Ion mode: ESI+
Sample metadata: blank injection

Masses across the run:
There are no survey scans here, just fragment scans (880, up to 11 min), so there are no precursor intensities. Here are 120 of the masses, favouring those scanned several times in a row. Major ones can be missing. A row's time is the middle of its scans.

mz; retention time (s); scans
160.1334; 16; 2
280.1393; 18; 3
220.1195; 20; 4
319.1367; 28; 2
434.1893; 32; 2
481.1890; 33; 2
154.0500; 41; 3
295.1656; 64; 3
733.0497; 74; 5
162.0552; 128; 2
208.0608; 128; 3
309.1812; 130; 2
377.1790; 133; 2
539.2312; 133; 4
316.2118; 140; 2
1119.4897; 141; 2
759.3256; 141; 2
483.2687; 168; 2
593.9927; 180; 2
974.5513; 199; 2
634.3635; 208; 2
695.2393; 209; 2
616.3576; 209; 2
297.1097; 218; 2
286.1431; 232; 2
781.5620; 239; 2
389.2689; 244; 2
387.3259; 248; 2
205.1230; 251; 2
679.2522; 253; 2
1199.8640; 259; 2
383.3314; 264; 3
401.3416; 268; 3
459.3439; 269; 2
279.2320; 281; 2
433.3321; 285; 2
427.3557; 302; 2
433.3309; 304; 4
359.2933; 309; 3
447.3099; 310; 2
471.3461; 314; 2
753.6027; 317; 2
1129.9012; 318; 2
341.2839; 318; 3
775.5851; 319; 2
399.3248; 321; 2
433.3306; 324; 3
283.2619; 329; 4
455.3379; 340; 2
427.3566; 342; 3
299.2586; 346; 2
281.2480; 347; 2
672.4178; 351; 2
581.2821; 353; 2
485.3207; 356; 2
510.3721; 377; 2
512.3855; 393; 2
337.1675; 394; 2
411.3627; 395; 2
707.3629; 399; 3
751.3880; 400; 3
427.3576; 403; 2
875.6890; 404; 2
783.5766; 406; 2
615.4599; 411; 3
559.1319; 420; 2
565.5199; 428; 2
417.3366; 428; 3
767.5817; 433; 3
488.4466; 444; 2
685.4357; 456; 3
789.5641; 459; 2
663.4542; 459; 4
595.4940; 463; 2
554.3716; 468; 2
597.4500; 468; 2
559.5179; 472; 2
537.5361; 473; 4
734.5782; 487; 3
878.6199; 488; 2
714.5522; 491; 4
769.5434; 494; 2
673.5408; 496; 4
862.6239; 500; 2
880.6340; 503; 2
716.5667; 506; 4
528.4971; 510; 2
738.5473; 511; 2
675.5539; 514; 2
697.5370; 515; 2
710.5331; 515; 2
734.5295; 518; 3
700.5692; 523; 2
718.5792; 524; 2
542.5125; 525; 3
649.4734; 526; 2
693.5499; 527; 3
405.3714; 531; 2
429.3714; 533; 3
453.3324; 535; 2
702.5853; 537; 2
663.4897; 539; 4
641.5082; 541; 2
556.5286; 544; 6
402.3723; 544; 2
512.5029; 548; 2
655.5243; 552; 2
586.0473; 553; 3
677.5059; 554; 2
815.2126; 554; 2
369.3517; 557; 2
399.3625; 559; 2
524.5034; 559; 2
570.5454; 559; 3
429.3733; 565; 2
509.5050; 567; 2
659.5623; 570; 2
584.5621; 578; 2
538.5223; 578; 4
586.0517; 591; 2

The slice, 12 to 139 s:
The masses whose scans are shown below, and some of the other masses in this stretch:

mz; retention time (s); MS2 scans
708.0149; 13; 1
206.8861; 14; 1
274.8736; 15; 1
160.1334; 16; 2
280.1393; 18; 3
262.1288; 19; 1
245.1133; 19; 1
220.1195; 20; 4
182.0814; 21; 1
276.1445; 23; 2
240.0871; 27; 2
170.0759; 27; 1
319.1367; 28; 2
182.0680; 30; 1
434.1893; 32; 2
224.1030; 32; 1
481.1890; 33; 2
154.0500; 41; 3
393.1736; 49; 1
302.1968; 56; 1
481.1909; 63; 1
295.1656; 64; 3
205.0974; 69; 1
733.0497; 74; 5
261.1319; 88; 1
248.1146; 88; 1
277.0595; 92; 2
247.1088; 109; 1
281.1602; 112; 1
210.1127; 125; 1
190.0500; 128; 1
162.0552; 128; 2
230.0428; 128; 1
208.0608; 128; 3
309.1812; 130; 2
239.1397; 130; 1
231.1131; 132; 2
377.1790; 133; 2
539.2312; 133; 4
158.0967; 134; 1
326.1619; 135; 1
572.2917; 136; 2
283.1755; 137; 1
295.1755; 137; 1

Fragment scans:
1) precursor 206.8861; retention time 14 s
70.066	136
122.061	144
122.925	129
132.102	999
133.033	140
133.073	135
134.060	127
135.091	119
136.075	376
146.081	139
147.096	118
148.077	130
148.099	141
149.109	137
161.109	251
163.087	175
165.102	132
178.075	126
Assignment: Formula: undetermined. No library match.

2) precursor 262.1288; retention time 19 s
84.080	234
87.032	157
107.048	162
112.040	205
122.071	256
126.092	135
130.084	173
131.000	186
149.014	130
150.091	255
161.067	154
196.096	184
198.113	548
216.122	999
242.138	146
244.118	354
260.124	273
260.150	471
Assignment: The ion is C11H20NO6+. Class: Carboxylic acids and derivatives.
Annotated peaks: m/z 84.080 C5H10N+; m/z 107.048 C7H7O+; m/z 112.040 C5H6NO2+; m/z 126.092 C7H12NO+; m/z 150.091 C9H12NO+; m/z 196.096 C10H14NO3+; m/z 198.113 C10H16NO3+ (loss of CH2O2 + H2O); m/z 216.122 C10H18NO4+ (loss of CH2O2); m/z 244.118 C11H18NO5+ (loss of H2O)
Structure candidates for C11H21NO7 [M+H-H2O]+, most likely first: CC(C)C(NCC(=O)C(O)C(O)C(O)CO)C(=O)O (14%); N-(1-deoxy-fructopyranos-1-yl)-valine betaine, CC(C)C(NCC1(O)OCC(O)C(O)C1O)C(=O)O (8%); N-(1-Deoxy-1-fructosyl)valine, CC(C)C(NCC1(O)OC(CO)C(O)C1O)C(=O)O (7%); not listed (71%)

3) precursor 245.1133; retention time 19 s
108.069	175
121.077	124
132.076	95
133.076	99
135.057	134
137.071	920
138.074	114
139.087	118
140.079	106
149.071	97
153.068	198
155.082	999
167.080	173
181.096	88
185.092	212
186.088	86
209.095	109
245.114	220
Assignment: Ion C10H17N2O5+, likely [M+H]+ of C10H16N2O5; structure open.
Annotated peaks: m/z 121.077 C7H9N2+; m/z 133.076 C8H9N2+; m/z 137.071 C7H9N2O+; m/z 139.087 C7H11N2O+; m/z 149.071 C8H9N2O+; m/z 155.082 C7H11N2O2+ (loss of C3H6O3); m/z 167.080 C8H11N2O2+ (loss of C2H6O3); m/z 181.096 C9H13N2O2+ (loss of CH2O2 + H2O); m/z 185.092 C8H13N2O3+ (loss of C2H4O2); m/z 245.114 C10H17N2O5+ (precursor)

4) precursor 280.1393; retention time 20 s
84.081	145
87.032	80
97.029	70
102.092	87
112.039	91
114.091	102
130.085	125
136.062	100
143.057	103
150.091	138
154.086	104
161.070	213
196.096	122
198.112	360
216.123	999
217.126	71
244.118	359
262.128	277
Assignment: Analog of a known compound (CC(C)(C)C(N)C(=O)OCC(=O)C(O)C(O)C(O)CO); mass difference -14.0157, -CH2. That gives C11H21NO7 ([M+H]+). The scaffold is a hypothesis.
Annotated peaks: m/z 84.081 C5H10N+; m/z 97.029 C5H5O2+; m/z 102.092 C5H12NO+; m/z 114.091 C6H12NO+; m/z 130.085 C6H12NO2+; m/z 150.091 C9H12NO+; m/z 154.086 C8H12NO2+; m/z 196.096 C10H14NO3+; m/z 198.112 C10H16NO3+; m/z 216.123 C10H18NO4+ (loss of CH2O2 + H2O); m/z 244.118 C11H18NO5+ (loss of 2 H2O); m/z 262.128 C11H20NO6+ (loss of H2O)

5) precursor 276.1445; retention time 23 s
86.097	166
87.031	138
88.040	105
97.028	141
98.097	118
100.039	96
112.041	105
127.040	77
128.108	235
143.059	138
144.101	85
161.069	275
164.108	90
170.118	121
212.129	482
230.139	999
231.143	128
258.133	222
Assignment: The ion is C12H22NO6+. Class: Carboxylic acids and derivatives.
Annotated peaks: m/z 86.097 C5H12N+; m/z 88.040 C3H6NO2+; m/z 97.028 C5H5O2+; m/z 98.097 C6H12N+; m/z 100.039 C4H6NO2+; m/z 112.041 C5H6NO2+; m/z 127.040 C6H7O3+; m/z 128.108 C7H14NO+; m/z 144.101 C7H14NO2+; m/z 164.108 C10H14NO+; m/z 170.118 C9H16NO2+; m/z 212.129 C11H18NO3+ (loss of CH2O2 + H2O); m/z 230.139 C11H20NO4+ (loss of CH2O2); m/z 258.133 C12H20NO5+ (loss of H2O)

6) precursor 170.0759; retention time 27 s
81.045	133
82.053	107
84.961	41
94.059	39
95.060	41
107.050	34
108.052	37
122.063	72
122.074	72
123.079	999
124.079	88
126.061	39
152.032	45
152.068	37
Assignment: Tentatively 2-methyl-5-(methylsulfanylmethyl)pyrimidin-4-amine, CSCc1cnc(C)nc1N (C7H11N3S, [M+H]+). Class: Diazines.
Annotated peaks: m/z 81.045 C4H5N2+ (loss of C3H7NS); m/z 95.060 C5H7N2+ (loss of C2H5NS)
Structure candidates for C7H11N3S [M+H]+, most likely first: 2-methyl-5-(methylsulfanylmethyl)pyrimidin-4-amine, CSCc1cnc(C)nc1N (53%); 6-methyl-2-(methylsulfanylmethyl)pyrimidin-4-amine, CSCc1nc(C)cc(N)n1 (6%); not listed (41%)

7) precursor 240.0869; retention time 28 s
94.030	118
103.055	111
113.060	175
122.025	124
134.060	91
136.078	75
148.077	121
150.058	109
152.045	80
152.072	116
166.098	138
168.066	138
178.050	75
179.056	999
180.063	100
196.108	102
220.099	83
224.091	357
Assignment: Ion formula probably C11H14NO5+.
Annotated peaks: m/z 94.030 C5H4NO+; m/z 103.055 C8H7+; m/z 113.060 C6H9O2+; m/z 122.025 C6H4NO2+; m/z 134.060 C8H8NO+; m/z 148.077 C9H10NO+ (loss of C2H4O4); m/z 168.066 C8H10NO3+ (loss of C3H4O2); m/z 178.050 C9H8NO3+ (loss of C2H6O2)

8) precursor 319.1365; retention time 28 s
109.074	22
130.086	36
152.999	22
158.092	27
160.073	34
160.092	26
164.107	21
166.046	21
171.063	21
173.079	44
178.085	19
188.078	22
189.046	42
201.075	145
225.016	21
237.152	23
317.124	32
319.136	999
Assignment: Losses from the precursor: C6H10O4 to 173.079. Formula: undetermined. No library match.

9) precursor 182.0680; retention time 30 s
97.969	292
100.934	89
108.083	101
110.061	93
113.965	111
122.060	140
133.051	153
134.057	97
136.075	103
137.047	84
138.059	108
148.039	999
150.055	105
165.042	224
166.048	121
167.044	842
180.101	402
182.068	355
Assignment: Ion formula probably C6H8N5O2+. This spectrum alone may not be enough to confirm it.
Annotated peaks: m/z 137.047 C5H5N4O+ (loss of CH3NO); m/z 165.042 C6H5N4O2+ (loss of NH3); m/z 182.068 C6H8N5O2+ (precursor)

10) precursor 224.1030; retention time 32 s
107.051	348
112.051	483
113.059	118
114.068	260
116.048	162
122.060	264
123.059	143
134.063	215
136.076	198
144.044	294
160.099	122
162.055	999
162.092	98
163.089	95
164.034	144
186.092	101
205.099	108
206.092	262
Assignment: Ion formula probably C10H14N3O3+.
Annotated peaks: m/z 112.051 C4H6N3O+; m/z 116.048 C8H6N+; m/z 122.060 C7H8NO+; m/z 136.076 C8H10NO+ (loss of C2H4N2O2); m/z 144.044 C9H6NO+; m/z 162.055 C9H8NO2+ (loss of CH6N2O); m/z 164.034 C8H6NO3+ (loss of C2H8N2); m/z 206.092 C10H12N3O2+ (loss of H2O)

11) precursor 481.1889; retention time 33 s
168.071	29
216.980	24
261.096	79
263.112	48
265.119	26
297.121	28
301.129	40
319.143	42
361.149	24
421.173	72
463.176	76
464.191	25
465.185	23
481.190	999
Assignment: Ion C18H34NaO13+, likely [M+Na]+ of C18H34O13; structure open. A better scan would help confirm this.
Annotated peaks: m/z 421.173 C18H29O11+; m/z 463.176 C18H32NaO12+ (loss of H2O); m/z 481.190 C18H34NaO13+ (precursor)

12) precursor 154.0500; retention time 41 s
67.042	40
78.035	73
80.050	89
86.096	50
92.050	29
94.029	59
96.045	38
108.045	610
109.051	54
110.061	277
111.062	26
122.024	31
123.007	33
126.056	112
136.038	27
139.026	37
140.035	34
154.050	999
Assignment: Ion C7H8NO3+, likely [M+H]+ of C7H7NO3; structure open. Class: Pyridines and derivatives.
Annotated peaks: m/z 78.035 C5H4N+ (loss of C2H4O3); m/z 80.050 C5H6N+ (loss of C2H2O3); m/z 92.050 C6H6N+ (loss of CH2O3); m/z 94.029 C5H4NO+ (loss of C2H4O2); m/z 96.045 C5H6NO+ (loss of C2H2O2); m/z 108.045 C6H6NO+ (loss of CH2O2); m/z 110.061 C6H8NO+ (loss of CO2); m/z 122.024 C6H4NO2+ (loss of CH4O); m/z 126.056 C6H8NO2+ (loss of CO); m/z 136.038 C7H6NO2+ (loss of H2O); m/z 140.035 C6H6NO3+ (loss of CH2); m/z 154.050 C7H8NO3+ (precursor)
Structure candidates for C7H7NO3 [M+H]+, most likely first: 1-Methyl-6-oxo-1,6-dihydropyridine-3-carboxylic acid, Cn1cc(C(=O)O)ccc1=O (18%); not listed (82%)

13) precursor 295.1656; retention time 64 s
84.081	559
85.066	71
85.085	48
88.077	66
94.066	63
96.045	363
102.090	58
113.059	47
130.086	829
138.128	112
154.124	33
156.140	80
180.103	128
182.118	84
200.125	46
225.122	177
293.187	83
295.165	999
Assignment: The ion is C15H23N2O4+. Class: Carboxylic acids and derivatives.
Annotated peaks: m/z 84.081 C5H10N+; m/z 85.066 C5H9O+; m/z 88.077 C4H10NO+; m/z 94.066 C6H8N+; m/z 96.045 C5H6NO+; m/z 102.090 C5H12NO+; m/z 113.059 C6H9O2+; m/z 130.086 C6H12NO2+; m/z 138.128 C9H16N+; m/z 154.124 C9H16NO+; m/z 156.140 C9H18NO+; m/z 180.103 C10H14NO2+; m/z 182.118 C10H16NO2+; m/z 225.122 C11H17N2O3+ (loss of C4H6O); m/z 295.165 C15H23N2O4+ (precursor)

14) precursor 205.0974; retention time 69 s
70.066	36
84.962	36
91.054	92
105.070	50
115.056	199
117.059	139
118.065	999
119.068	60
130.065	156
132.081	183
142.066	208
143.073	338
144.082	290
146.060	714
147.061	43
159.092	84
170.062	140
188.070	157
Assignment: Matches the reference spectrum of Tryptophan. Formula C11H12N2O2, ion [M+H]+, structure c1ccc2[nH]cc(CC(N)C(=O)O)c2c1. Isomers are not excluded. Belongs to Organoheterocyclic compounds > Indoles and derivatives.
Annotated peaks: m/z 91.054 C7H7+; m/z 118.065 C8H8N+ (*c1c[nH]c2ccccc12); m/z 130.065 C9H8N+ indolylmethyl (quinolinium); m/z 132.081 C9H10N+ (*Cc1c[nH]c2ccccc12); m/z 142.066 C10H8N+ (loss of CH5NO2); m/z 144.082 C10H10N+ (loss of CH3NO2); m/z 146.060 C9H8NO+ (loss of C2H5NO); m/z 159.092 C10H11N2+ tryptophan immonium; m/z 188.070 C11H10NO2+ (loss of NH3)

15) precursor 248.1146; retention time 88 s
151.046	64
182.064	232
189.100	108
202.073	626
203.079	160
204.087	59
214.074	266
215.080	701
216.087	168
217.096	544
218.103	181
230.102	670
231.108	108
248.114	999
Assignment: Losses from the precursor: CH2O to 218.103, C2H6O to 202.073. Formula: undetermined. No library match.

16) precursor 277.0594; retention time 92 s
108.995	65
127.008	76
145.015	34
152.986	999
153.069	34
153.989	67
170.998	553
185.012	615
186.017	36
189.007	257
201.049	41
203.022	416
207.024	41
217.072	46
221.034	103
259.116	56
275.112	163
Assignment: Likely metal adduct ion.

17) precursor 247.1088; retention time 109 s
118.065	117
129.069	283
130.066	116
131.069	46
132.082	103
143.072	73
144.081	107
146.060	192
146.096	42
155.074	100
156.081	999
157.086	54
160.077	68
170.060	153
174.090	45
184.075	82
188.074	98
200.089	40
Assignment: Ion C13H15N2O3+, likely [M+H]+ of C13H14N2O3; structure open.
Annotated peaks: m/z 118.065 C8H8N+; m/z 129.069 C10H9+; m/z 130.066 C9H8N+; m/z 143.072 C7H11O3+; m/z 144.081 C10H10N+; m/z 146.060 C9H8NO+; m/z 146.096 C10H12N+; m/z 156.081 C11H10N+ (loss of C2H5NO3); m/z 170.060 C11H8NO+ (loss of C2H7NO2); m/z 184.075 C12H10NO+ (loss of CH5NO2)
Structure candidates for C13H14N2O3 [M+H]+, most likely first: O=C(O)C1Cc2c([nH]c3ccccc23)C(CO)N1 (38%); 3-(2-acetyl-1H-indol-3-yl)-2-aminopropanoic acid, CC(=O)c1[nH]c2ccccc2c1CC(N)C(=O)O (4%); 3-(3-acetylindol-3-yl)-2-aminopropanoic acid, CC(=O)C1(CC(N)C(=O)O)C=Nc2ccccc21 (3%); not listed (55%)

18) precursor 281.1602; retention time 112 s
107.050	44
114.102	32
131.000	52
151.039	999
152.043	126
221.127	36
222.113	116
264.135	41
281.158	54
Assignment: Ion C13H21N4O3+, likely [M+H]+ of C13H20N4O3; structure open.
Annotated peaks: m/z 107.050 C7H7O+; m/z 151.039 C8H7O3+; m/z 222.113 C12H16NO3+ (loss of CH5N3); m/z 264.135 C13H18N3O3+ (loss of NH3); m/z 281.158 C13H21N4O3+ (precursor)
Structure candidates for C13H20N4O3 [M+H]+, most likely first: COc1cc(C(=O)NCCCCNC(=N)N)ccc1O (in silico) (10%); not listed (90%)

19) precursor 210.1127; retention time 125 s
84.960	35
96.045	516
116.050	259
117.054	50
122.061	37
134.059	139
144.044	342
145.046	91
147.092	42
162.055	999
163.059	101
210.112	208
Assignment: The ion is C11H16NO3+.
Annotated peaks: m/z 96.045 C5H6NO+; m/z 116.050 C8H6N+; m/z 134.059 C8H8NO+ (loss of C3H8O2); m/z 144.044 C9H6NO+; m/z 162.055 C9H8NO2+; m/z 210.112 C11H16NO3+ (precursor)

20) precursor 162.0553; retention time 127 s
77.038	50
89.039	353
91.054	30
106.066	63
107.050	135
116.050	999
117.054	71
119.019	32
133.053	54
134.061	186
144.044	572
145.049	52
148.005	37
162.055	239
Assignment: The ion is C9H8NO2+. Class: Quinolines and derivatives.
Annotated peaks: m/z 77.038 C6H5+ (loss of C3H3NO2); m/z 89.039 C7H5+ (loss of C2H3NO2); m/z 106.066 C7H8N+ (loss of C2O2); m/z 107.050 C7H7O+ (loss of C2HNO); m/z 116.050 C8H6N+ (loss of CH2O2); m/z 134.061 C8H8NO+ (loss of CO); m/z 144.044 C9H6NO+ (loss of H2O); m/z 162.055 C9H8NO2+ (precursor)

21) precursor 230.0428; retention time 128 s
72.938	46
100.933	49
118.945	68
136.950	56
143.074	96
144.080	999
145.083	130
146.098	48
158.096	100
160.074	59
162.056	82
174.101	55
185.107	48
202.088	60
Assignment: The ion is C10H9NNaO4+. This ion alone may not settle the call. Some main peaks are unassigned, so the spectrum may be mixed.

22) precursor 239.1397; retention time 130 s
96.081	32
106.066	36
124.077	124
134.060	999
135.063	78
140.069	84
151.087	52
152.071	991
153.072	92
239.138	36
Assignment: Ion C12H19N2O3+, likely [M+H]+ of C12H18N2O3; structure open. Class: Pyridines and derivatives.
Annotated peaks: m/z 124.077 C7H10NO+; m/z 134.060 C8H8NO+; m/z 140.069 C7H10NO2+ (loss of C5H9NO); m/z 151.087 C8H11N2O+ (loss of C4H8O2); m/z 152.071 C8H10NO2+ (loss of C4H9NO); m/z 239.138 C12H19N2O3+ (precursor)
Structure candidates for C12H18N2O3 [M+H]+, most likely first: CCCC(=O)NCc1c(CO)cnc(C)c1O (in silico) (7%); Cc1ncc(CO)c(CNC(=O)C(C)C)c1O (5%); not listed (88%)

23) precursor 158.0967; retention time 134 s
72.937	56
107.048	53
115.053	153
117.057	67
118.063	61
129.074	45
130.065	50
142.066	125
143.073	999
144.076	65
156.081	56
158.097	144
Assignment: The ion is C11H12N+. Possibly formed in the source.
Annotated peaks: m/z 115.053 C9H7+ (loss of C2H5N); m/z 130.065 C9H8N+ (loss of C2H4); m/z 142.066 C10H8N+ (loss of CH4); m/z 158.097 C11H12N+ (precursor)

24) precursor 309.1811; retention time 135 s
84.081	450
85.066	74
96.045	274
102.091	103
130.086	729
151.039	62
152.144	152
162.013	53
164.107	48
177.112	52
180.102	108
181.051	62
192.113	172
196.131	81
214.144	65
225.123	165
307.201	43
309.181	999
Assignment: Ion formula probably C16H25N2O4+. A better scan would help confirm this.
Annotated peaks: m/z 84.081 C5H10N+; m/z 85.066 C5H9O+; m/z 96.045 C5H6NO+; m/z 102.091 C5H12NO+; m/z 130.086 C6H12NO2+; m/z 151.039 C8H7O3+; m/z 152.144 C10H18N+; m/z 164.107 C10H14NO+; m/z 180.102 C10H14NO2+; m/z 181.051 C9H9O4+; m/z 214.144 C11H20NO3+ (loss of C5H5NO); m/z 225.123 C11H17N2O3+ (loss of C5H8O); m/z 309.181 C16H25N2O4+ (precursor)

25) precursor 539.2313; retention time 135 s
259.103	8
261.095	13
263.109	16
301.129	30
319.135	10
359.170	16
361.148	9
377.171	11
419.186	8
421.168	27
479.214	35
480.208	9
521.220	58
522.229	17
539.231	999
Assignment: Losses from the precursor: H2O to 521.220, C2H4O2 to 479.214, C6H12O6 to 359.170. Formula candidates: C28H35N4O5S+, score 0.16. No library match.

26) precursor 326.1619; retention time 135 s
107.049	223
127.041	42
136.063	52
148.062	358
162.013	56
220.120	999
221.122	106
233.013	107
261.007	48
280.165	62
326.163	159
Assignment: Formula: undetermined. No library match.

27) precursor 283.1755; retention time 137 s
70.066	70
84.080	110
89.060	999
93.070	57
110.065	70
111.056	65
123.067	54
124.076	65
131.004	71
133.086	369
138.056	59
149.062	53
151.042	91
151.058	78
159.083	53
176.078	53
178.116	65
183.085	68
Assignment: Fragments with one fitting formula: 111.056 C5H7N2O+, 93.070 C7H9+, 89.060 C4H9O2+, 84.080 C5H10N+, 70.066 C4H8N+. Formula candidates: C13H23N4O3+, score 0.09. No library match.

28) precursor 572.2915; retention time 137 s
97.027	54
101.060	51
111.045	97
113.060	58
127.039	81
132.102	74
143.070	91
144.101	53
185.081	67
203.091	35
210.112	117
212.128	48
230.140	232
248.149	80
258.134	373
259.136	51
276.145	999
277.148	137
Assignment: Ion formula probably C24H46NO14+.
Annotated peaks: m/z 97.027 C5H5O2+; m/z 101.060 C5H9O2+; m/z 111.045 C6H7O2+; m/z 113.060 C6H9O2+; m/z 127.039 C6H7O3+; m/z 132.102 C6H14NO2+; m/z 143.070 C7H11O3+; m/z 144.101 C7H14NO2+; m/z 185.081 C9H13O4+; m/z 210.112 C11H16NO3+; m/z 212.128 C11H18NO3+; m/z 230.140 C11H20NO4+; m/z 248.149 C11H22NO5+; m/z 258.134 C12H20NO5+; m/z 276.145 C12H22NO6+

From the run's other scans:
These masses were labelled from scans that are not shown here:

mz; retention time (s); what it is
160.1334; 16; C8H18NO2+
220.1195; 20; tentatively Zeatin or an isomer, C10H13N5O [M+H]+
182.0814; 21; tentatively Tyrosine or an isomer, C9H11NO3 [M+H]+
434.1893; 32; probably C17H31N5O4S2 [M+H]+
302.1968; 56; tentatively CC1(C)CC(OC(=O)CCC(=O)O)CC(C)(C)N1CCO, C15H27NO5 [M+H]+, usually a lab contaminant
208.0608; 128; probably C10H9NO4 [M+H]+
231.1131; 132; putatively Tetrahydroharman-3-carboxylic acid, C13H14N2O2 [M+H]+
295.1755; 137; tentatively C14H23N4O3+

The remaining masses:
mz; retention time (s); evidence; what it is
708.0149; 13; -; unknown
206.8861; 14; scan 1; unknown
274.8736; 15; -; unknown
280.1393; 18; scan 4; probably C11H21NO7 [M+H]+
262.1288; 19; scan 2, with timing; probably [M+H-H2O]+ of the molecule that gives 280.1393 (C11H21NO7)
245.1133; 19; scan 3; probably C10H16N2O5 [M+H]+
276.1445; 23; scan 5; C12H22NO6+
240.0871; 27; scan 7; tentatively C11H14NO5+
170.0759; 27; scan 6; tentatively 2-methyl-5-(methylsulfanylmethyl)pyrimidin-4-amine, C7H11N3S [M+H]+
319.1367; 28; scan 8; unknown
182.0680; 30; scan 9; tentatively C6H8N5O2+
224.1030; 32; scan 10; tentatively C10H14N3O3+
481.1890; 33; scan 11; probably C18H34O13 [M+Na]+
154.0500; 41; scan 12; probably C7H7NO3 [M+H]+
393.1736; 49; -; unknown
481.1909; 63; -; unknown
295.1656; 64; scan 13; C15H23N2O4+
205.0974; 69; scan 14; putatively Tryptophan, C11H12N2O2 [M+H]+
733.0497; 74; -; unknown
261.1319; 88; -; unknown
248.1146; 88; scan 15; unknown
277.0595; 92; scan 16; probably a metal adduct ion
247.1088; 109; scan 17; probably C13H14N2O3 [M+H]+
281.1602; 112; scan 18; probably C13H20N4O3 [M+H]+
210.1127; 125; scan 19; C11H16NO3+
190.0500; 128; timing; probably [M+H-H2O]+ of the molecule that gives 208.0608 (C10H9NO4)
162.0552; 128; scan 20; C9H8NO2+
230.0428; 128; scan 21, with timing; probably [M+Na]+ of the molecule that gives 208.0608 (C10H9NO4)
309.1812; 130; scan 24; tentatively C16H25N2O4+
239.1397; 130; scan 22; probably C12H18N2O3 [M+H]+
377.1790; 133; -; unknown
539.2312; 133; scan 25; unknown
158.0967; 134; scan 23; C11H12N+
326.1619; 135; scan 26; unknown
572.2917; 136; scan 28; tentatively C24H46NO14+
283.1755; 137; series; probably a PEG-type polymer or detergent, one of a series with steps of C2H4O

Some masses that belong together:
- At 18 s, 2 masses probably come from one molecule, C11H21NO7: 280.1393 [M+H]+ and 262.1288 [M+H-H2O]+.
- At 128 s, 3 masses probably come from one molecule, C10H9NO4: 208.0608 [M+H]+, 230.0428 [M+Na]+ and 190.0500 [M+H-H2O]+.